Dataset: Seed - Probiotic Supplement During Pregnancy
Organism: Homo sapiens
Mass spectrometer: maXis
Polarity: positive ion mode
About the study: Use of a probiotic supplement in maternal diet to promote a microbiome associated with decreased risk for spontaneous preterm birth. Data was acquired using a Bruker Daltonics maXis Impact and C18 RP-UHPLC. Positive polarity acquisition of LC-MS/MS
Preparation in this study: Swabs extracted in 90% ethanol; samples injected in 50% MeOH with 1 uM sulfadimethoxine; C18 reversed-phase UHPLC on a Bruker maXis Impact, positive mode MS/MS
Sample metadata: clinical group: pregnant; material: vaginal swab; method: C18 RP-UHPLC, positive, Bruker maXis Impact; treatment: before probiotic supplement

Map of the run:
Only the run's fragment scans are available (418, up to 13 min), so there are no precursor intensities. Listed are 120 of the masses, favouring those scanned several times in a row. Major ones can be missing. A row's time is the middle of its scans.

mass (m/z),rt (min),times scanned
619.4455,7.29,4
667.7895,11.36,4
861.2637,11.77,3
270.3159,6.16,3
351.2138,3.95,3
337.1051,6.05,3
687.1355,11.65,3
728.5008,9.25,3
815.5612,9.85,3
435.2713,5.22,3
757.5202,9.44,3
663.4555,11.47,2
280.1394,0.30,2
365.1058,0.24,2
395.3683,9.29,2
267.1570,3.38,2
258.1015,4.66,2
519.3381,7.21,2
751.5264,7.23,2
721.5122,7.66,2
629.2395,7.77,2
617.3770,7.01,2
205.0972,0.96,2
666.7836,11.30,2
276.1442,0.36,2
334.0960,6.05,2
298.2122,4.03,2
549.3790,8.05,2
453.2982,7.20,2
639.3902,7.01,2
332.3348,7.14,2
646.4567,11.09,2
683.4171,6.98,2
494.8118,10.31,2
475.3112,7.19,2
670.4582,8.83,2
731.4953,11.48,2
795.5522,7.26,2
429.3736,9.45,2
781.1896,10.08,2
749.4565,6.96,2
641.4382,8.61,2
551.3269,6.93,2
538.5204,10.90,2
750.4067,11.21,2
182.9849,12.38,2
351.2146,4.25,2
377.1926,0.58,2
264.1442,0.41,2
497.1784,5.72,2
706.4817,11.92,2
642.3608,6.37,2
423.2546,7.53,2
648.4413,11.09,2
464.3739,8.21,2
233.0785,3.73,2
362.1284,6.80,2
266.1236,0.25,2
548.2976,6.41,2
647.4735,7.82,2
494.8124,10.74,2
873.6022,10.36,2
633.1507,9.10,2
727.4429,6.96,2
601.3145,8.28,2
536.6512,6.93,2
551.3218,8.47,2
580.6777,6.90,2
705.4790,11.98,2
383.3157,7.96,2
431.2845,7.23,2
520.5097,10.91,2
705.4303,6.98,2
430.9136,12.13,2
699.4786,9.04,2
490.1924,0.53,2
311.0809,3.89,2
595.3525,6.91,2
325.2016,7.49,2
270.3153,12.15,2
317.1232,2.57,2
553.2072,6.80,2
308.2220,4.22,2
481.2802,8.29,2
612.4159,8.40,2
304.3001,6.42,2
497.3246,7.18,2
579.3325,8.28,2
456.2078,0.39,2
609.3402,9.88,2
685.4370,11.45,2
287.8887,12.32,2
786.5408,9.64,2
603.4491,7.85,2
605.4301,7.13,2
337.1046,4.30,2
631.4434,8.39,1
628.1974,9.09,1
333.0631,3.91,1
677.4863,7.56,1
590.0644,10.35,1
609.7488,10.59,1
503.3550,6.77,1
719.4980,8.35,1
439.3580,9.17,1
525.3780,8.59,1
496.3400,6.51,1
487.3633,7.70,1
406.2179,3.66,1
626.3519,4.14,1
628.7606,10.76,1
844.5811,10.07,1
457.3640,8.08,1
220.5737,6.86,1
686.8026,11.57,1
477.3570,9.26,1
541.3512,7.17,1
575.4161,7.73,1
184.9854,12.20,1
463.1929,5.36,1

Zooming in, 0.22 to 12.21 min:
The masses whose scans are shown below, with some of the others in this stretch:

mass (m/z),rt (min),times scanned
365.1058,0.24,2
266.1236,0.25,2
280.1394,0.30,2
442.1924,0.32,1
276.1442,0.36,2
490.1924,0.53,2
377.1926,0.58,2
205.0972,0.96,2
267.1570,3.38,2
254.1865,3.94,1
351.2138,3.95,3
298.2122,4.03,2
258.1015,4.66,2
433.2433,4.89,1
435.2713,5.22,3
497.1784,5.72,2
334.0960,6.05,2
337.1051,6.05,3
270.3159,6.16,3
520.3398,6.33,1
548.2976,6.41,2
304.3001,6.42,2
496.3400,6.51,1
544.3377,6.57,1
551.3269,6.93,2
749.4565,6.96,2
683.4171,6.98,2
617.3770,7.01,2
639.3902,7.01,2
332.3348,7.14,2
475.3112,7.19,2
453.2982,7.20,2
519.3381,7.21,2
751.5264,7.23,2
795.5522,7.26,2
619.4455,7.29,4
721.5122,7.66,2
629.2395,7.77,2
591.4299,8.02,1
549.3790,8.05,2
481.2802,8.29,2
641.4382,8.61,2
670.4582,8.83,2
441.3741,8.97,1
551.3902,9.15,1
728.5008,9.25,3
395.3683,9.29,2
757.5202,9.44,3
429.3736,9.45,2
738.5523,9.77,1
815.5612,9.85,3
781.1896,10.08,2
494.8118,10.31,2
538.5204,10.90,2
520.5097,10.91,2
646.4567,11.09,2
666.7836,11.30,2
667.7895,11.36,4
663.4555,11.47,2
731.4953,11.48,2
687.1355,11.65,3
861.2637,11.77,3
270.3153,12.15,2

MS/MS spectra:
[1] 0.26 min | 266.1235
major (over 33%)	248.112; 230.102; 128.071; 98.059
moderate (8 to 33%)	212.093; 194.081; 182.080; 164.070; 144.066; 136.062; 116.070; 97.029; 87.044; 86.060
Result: Ion formula C10H20NO7+; adduct and structure open. Likely class: Carboxylic acids and derivatives.
Peak formulas, by exact mass: 248.112: C10H18NO6+ loss of H2O; 230.102: C10H16NO5+ loss of 2 H2O; 212.093: C10H14NO4+ loss of 3 H2O; 194.081: C10H12NO3+; 182.080: C9H12NO3+; 164.070: C9H10NO2+; 144.066: C6H10NO3+ loss of C4H10O4; 136.062: C4H10NO4+ loss of C6H10O3; 128.071: C6H10NO2+ loss of C4H10O5; 116.070: C5H10NO2+ loss of C5H10O5; 98.059: C5H8NO+ loss of C5H12O6; 97.029: C5H5O2+; 87.044: C4H7O2+ loss of C6H13NO5; 86.060: C4H8NO+ loss of C6H12O6

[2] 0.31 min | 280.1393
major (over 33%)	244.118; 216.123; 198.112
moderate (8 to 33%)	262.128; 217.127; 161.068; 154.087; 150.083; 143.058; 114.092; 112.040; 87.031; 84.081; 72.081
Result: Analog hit: a known compound | CC(C)(C)C(N)C(=O)OCC(=O)C(O)C(O)C(O)CO | [M+H]+ | delta -14.0157 | -CH2. Ion C11H22NO7+, neutral C11H21NO7. The formula is firmer than the structure.
Peak formulas, by exact mass: 262.128: C11H20NO6+ loss of H2O; 244.118: C11H18NO5+ loss of 2 H2O; 216.123: C10H18NO4+ loss of CH2O2 + H2O; 198.112: C10H16NO3+; 154.087: C8H12NO2+; 114.092: C6H12NO+ loss of C5H10O6; 84.081: C5H10N+ loss of C6H12O7; 72.081: C4H10N+

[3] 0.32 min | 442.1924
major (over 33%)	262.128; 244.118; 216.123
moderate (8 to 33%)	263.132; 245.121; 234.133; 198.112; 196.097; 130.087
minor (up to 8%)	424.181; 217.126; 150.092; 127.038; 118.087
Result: Likely formula C17H31NO12 ([M+H]+, ion C17H32NO12+).
Peak formulas, by exact mass: 424.181: C17H30NO11+ loss of H2O; 262.128: C11H20NO6+ loss of C6H12O6; 244.118: C11H18NO5+ loss of C6H14O7; 234.133: C10H20NO5+; 216.123: C10H18NO4+; 198.112: C10H16NO3+; 196.097: C10H14NO3+; 150.092: C9H12NO+; 130.087: C6H12NO2+; 127.038: C6H7O3+; 118.087: C5H12NO2+

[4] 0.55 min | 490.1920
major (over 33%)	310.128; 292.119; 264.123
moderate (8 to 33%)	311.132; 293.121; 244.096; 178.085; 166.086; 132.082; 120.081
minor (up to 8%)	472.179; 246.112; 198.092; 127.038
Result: Likely formula C21H31NO12 ([M+H]+, ion C21H32NO12+). Likely class: Carboxylic acids and derivatives.
Chance of each structure for C21H31NO12 [M+H]+: O=C(O)C(Cc1ccccc1)NCC1(O)OCC(O)C(OC2OC(CO)C(O)C(O)C2O)C1O: 0.24; O=C(O)C(Cc1ccccc1)NCC1(O)OC(CO)C(OC2OC(CO)C(O)C(O)C2O)C1O (in silico): 0.06; other: 0.70
Peak formulas, by exact mass: 472.179: C21H30NO11+ loss of H2O; 310.128: C15H20NO6+ loss of C6H12O6; 292.119: C15H18NO5+ loss of C6H14O7; 264.123: C14H18NO4+; 246.112: C14H16NO3+; 244.096: C14H14NO3+; 198.092: C13H12NO+; 178.085: C10H12NO2+; 166.086: C9H12NO2+; 132.082: C9H10N+; 127.038: C6H7O3+; 120.081: C8H10N+

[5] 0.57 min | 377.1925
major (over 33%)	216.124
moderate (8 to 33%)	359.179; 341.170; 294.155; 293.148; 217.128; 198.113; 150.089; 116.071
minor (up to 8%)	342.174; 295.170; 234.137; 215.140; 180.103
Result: Likely formula C16H28N2O8 ([M+H]+, ion C16H29N2O8+). Likely class: Carboxylic acids and derivatives.
Chance of each structure for C16H28N2O8 [M+H]+: CC(C)C(NCC(=O)C(O)C(O)C(O)CO)C(=O)N1CCCC1C(=O)O (in silico): 0.12; other: 0.88
Peak formulas, by exact mass: 359.179: C16H27N2O7+ loss of H2O; 341.170: C16H25N2O6+ loss of 2 H2O; 293.148: C15H21N2O4+; 216.124: C10H18NO4+ loss of C6H11NO4; 215.140: C10H19N2O3+ loss of C6H10O5; 198.113: C10H16NO3+ loss of C6H13NO5; 180.103: C10H14NO2+ loss of C6H15NO6; 116.071: C5H10NO2+

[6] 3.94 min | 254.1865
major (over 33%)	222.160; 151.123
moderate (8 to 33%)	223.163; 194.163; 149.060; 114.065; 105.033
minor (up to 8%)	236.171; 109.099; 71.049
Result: Likely formula C13H23N3O2 ([M+H]+, ion C13H24N3O2+).
Peak formulas, by exact mass: 222.160: C12H20N3O+ loss of CH4O; 151.123: C9H15N2+ loss of C4H9NO2; 114.065: C4H8N3O+ loss of C9H16O; 105.033: C7H5O+; 71.049: C4H7O+ loss of C9H17N3O

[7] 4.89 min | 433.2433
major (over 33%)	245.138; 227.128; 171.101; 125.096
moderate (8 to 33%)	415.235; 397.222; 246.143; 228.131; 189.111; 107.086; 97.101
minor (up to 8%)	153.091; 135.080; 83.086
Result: Ion formula probably C21H37O9+.
Peak formulas, by exact mass: 415.235: C21H35O8+ loss of H2O; 397.222: C21H33O7+ loss of 2 H2O; 245.138: C12H21O5+ loss of C9H16O4; 227.128: C12H19O4+; 189.111: C9H17O4+; 171.101: C9H15O3+; 153.091: C9H13O2+; 135.080: C9H11O+; 125.096: C8H13O+; 107.086: C8H11+; 97.101: C7H13+; 83.086: C6H11+

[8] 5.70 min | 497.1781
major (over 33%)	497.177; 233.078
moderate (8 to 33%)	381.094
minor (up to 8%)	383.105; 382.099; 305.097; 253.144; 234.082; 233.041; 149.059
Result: Likely formula C25H30O9 ([M+Na]+, ion C25H30NaO9+). Likely class: Benzene and substituted derivatives.
Peak formulas, by exact mass: 497.177: C25H30NaO9+ (precursor); 381.094: C19H18NaO7+ loss of C6H12O2; 305.097: C14H18NaO6+ loss of C11H12O3

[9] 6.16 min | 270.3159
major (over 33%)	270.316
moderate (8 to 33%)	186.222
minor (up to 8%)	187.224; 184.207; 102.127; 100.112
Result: Ion formula C18H40N+; adduct and structure open. Likely class: Organonitrogen compounds.
Peak formulas, by exact mass: 270.316: C18H40N+ (precursor); 186.222: C12H28N+ loss of C6H12; 184.207: C12H26N+ loss of C6H14; 102.127: C6H16N+ loss of C12H24

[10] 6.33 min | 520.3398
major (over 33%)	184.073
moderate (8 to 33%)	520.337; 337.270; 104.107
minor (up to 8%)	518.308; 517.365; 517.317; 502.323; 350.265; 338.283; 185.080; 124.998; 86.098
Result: [M+H]+ of LPC 18:2, C26H50NO7P (rule-based lipid annotation).
Peak formulas, by exact mass: 520.337: C26H51NO7P+ (precursor); 337.270: C21H37O3+ loss of C5H14NO4P; 185.080: C9H13O4+; 184.073: C5H15NO4P+; 104.107: C5H14NO+; 86.098: C5H12N+

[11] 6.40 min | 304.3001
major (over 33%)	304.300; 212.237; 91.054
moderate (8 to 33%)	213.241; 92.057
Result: [M]+ of C21H38N: Benzododecinium, CCCCCCCCCCCC[N+](C)(C)Cc1ccccc1, or an isomer much like it. Likely class: Benzene and substituted derivatives.
Peak formulas, by exact mass: 304.300: C21H38N+ (precursor); 212.237: C14H30N+ loss of C7H8; 91.054: C7H7+

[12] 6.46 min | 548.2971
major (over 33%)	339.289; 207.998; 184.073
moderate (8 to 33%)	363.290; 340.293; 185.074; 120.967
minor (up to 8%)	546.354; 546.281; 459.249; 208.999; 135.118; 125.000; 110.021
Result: A weak lead: LPS 20:3, C26H46NO9P, [M+H]+. This scan alone may not settle the call.
Peak formulas, by exact mass: 459.249: C23H40O7P+ loss of C3H7NO2; 363.290: C23H39O3+ loss of C3H8NO6P; 339.289: C21H39O3+; 184.073: C5H15NO4P+; 135.118: C10H15+; 125.000: C2H6O4P+

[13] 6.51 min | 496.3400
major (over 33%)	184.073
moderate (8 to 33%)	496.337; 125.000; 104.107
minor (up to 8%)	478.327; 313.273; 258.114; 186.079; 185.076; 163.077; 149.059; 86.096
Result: LPC 16:0, C24H50NO7P, [M+H]+; lysophosphatidylcholine by its class-specific fragments.
Peak formulas, by exact mass: 496.337: C24H51NO7P+ (precursor); 478.327: C24H49NO6P+ loss of H2O; 184.073: C5H15NO4P+; 125.000: C2H6O4P+; 104.107: C5H14NO+; 86.096: C5H12N+

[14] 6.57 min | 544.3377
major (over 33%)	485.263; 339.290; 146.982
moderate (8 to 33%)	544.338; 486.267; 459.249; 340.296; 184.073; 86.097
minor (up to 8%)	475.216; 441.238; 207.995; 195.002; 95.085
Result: Likely formula C26H52NO7P ([M+Na]+, ion C26H52NNaO7P+). Likely class: Glycerophospholipids.
Peak formulas, by exact mass: 544.338: C26H52NNaO7P+ (precursor); 485.263: C23H43NaO7P+ loss of C3H9N; 459.249: C21H41NaO7P+ loss of C5H11N; 441.238: C21H39NaO6P+ loss of C5H13NO; 195.002: C3H9NaO6P+; 146.982: C2H5NaO4P+; 95.085: C7H11+; 86.097: C5H12N+

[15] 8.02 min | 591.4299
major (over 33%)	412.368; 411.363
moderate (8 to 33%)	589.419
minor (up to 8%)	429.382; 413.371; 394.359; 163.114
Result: Likely formula C35H58O7 ([M+H]+, ion C35H59O7+).
Chance of each structure for C35H58O7 [M+H]+: CCC(CCC(C)C1CCC2C3C(=O)C=C4CC(OC5OC(CO)C(O)C(O)C5O)CCC4(C)C3CCC12C)C(C)C: 0.47; other: 0.53
Peak formulas, by exact mass: 411.363: C29H47O+ loss of C6H12O6

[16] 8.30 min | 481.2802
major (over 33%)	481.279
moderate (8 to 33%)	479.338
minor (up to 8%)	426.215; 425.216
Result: Ion formula probably C32H37N2O2+. This scan alone may not settle the call.

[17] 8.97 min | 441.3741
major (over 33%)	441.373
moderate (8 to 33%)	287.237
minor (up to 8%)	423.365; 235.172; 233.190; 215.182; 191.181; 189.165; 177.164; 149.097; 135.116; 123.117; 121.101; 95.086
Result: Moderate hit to 11-oxo-alpha-amyrin, CC1CCC2(C)CCC3(C)C(=CC(=O)C4C5(C)CCC(O)C(C)(C)C5CCC43C)C2C1C; C30H48O2 as [M+H]+. The formula is firmer than the structure. (Lipids and lipid-like molecules / Prenol lipids).
Peak formulas, by exact mass: 441.373: C30H49O2+ (precursor); 423.365: C30H47O+ loss of H2O; 287.237: C20H31O+ loss of C10H18O; 235.172: C15H23O2+; 233.190: C16H25O+; 215.182: C16H23+; 191.181: C14H23+; 189.165: C14H21+; 177.164: C13H21+; 149.097: C10H13O+; 135.116: C10H15+; 123.117: C9H15+; 121.101: C9H13+; 95.086: C7H11+

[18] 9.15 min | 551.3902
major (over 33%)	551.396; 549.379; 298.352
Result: Ion formula probably C30H56NaO7+. This scan alone may not settle the call.

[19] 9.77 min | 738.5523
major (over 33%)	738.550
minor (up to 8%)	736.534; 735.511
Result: Ion formula C40H77NNaO9+; adduct and structure open. This ion alone may not settle the call.

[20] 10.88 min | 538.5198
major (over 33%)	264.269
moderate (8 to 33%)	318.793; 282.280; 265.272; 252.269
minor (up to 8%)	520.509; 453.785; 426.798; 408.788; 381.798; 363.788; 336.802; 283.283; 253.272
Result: Lipid: Cer 18:1;O2/16:0 (C34H67NO3, [M+H]+).
Peak formulas, by exact mass: 282.280: C18H36NO+; 264.269: C18H34N+; 252.269: C17H34N+

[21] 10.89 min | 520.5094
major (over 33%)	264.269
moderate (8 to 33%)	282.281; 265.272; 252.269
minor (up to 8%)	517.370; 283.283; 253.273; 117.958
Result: Elutes with scan 20, and together they fit one molecule, C34H67NO3, as [M+H]+ there and [M+H-H2O]+ here. Lipid: Cer 18:1;O2/16:0 (C34H67NO3, [M+H-H2O]+).
Peak formulas, by exact mass: 282.281: C18H36NO+; 264.269: C18H34N+; 252.269: C17H34N+

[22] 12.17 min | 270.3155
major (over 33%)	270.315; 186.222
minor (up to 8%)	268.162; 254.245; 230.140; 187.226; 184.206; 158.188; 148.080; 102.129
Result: Ion formula C18H40N+; adduct and structure open.
Peak formulas, by exact mass: 270.315: C18H40N+ (precursor); 186.222: C12H28N+ loss of C6H12; 184.206: C12H26N+ loss of C6H14; 102.129: C6H16N+ loss of C12H24

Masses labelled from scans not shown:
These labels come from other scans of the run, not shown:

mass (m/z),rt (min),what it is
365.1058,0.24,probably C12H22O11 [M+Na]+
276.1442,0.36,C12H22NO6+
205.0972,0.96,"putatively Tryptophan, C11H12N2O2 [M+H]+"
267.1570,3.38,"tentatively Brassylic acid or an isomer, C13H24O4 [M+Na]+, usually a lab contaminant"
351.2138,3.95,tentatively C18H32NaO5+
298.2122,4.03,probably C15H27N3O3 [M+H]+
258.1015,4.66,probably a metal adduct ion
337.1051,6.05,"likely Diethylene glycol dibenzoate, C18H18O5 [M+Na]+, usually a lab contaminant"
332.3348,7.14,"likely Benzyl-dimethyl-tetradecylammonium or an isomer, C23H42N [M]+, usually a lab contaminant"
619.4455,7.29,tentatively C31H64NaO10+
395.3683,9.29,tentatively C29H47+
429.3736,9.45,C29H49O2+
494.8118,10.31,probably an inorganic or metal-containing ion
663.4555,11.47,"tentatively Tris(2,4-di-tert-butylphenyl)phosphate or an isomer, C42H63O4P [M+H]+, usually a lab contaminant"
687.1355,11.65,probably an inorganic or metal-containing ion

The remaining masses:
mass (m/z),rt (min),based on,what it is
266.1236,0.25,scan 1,C10H20NO7+
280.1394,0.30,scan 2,probably C11H21NO7 [M+H]+
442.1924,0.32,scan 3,probably C17H31NO12 [M+H]+
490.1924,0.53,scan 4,probably C21H31NO12 [M+H]+
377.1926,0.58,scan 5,probably C16H28N2O8 [M+H]+
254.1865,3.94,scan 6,probably C13H23N3O2 [M+H]+
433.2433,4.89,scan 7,tentatively C21H37O9+
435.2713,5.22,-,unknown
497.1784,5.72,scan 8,probably C25H30O9 [M+Na]+
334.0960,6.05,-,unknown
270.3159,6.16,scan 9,C18H40N+
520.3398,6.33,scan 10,"LPC 18:2, C26H50NO7P [M+H]+"
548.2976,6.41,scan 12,"tentatively LPS 20:3, C26H46NO9P [M+H]+"
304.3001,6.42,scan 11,"Benzododecinium or an isomer, C21H38N [M]+, usually a lab contaminant"
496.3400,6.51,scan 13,"LPC 16:0, C24H50NO7P [M+H]+"
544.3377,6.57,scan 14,probably C26H52NO7P [M+Na]+
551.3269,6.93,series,"probably a PEG-type polymer or detergent, one of a series with steps of C2H4O"
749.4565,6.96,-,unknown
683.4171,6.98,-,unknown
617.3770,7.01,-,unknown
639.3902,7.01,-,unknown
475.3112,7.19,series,"probably a PEG-type polymer or detergent, one of a series with steps of C2H4O"
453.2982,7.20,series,"probably a PEG-type polymer or detergent, one of a series with steps of C2H4O"
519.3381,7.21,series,"probably a PEG-type polymer or detergent, one of a series with steps of C2H4O"
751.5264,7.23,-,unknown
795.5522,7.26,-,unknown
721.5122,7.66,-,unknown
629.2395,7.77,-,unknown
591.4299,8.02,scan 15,probably C35H58O7 [M+H]+
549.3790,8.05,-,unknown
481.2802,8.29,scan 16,tentatively C32H37N2O2+
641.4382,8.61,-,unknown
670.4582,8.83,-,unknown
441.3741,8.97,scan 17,"tentatively 11-oxo-alpha-amyrin or an isomer, C30H48O2 [M+H]+"
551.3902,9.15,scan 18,tentatively C30H56NaO7+
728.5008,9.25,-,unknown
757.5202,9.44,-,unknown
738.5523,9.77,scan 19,probably C40H77NNaO9+
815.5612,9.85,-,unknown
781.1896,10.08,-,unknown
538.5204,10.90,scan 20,"Cer 18:1;O2/16:0, C34H67NO3 [M+H]+"
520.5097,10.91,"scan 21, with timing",probably [M+H-H2O]+ of the molecule that gives 538.5204 (Cer 18:1;O2/16:0)
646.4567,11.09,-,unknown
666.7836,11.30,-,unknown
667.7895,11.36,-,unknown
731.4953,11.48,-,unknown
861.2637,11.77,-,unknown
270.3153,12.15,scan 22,C18H40N+

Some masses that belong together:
- At 10.90 min, 2 masses probably come from one molecule, Cer 18:1;O2/16:0 (C34H67NO3): 538.5204 [M+H]+ and 520.5097 [M+H-H2O]+.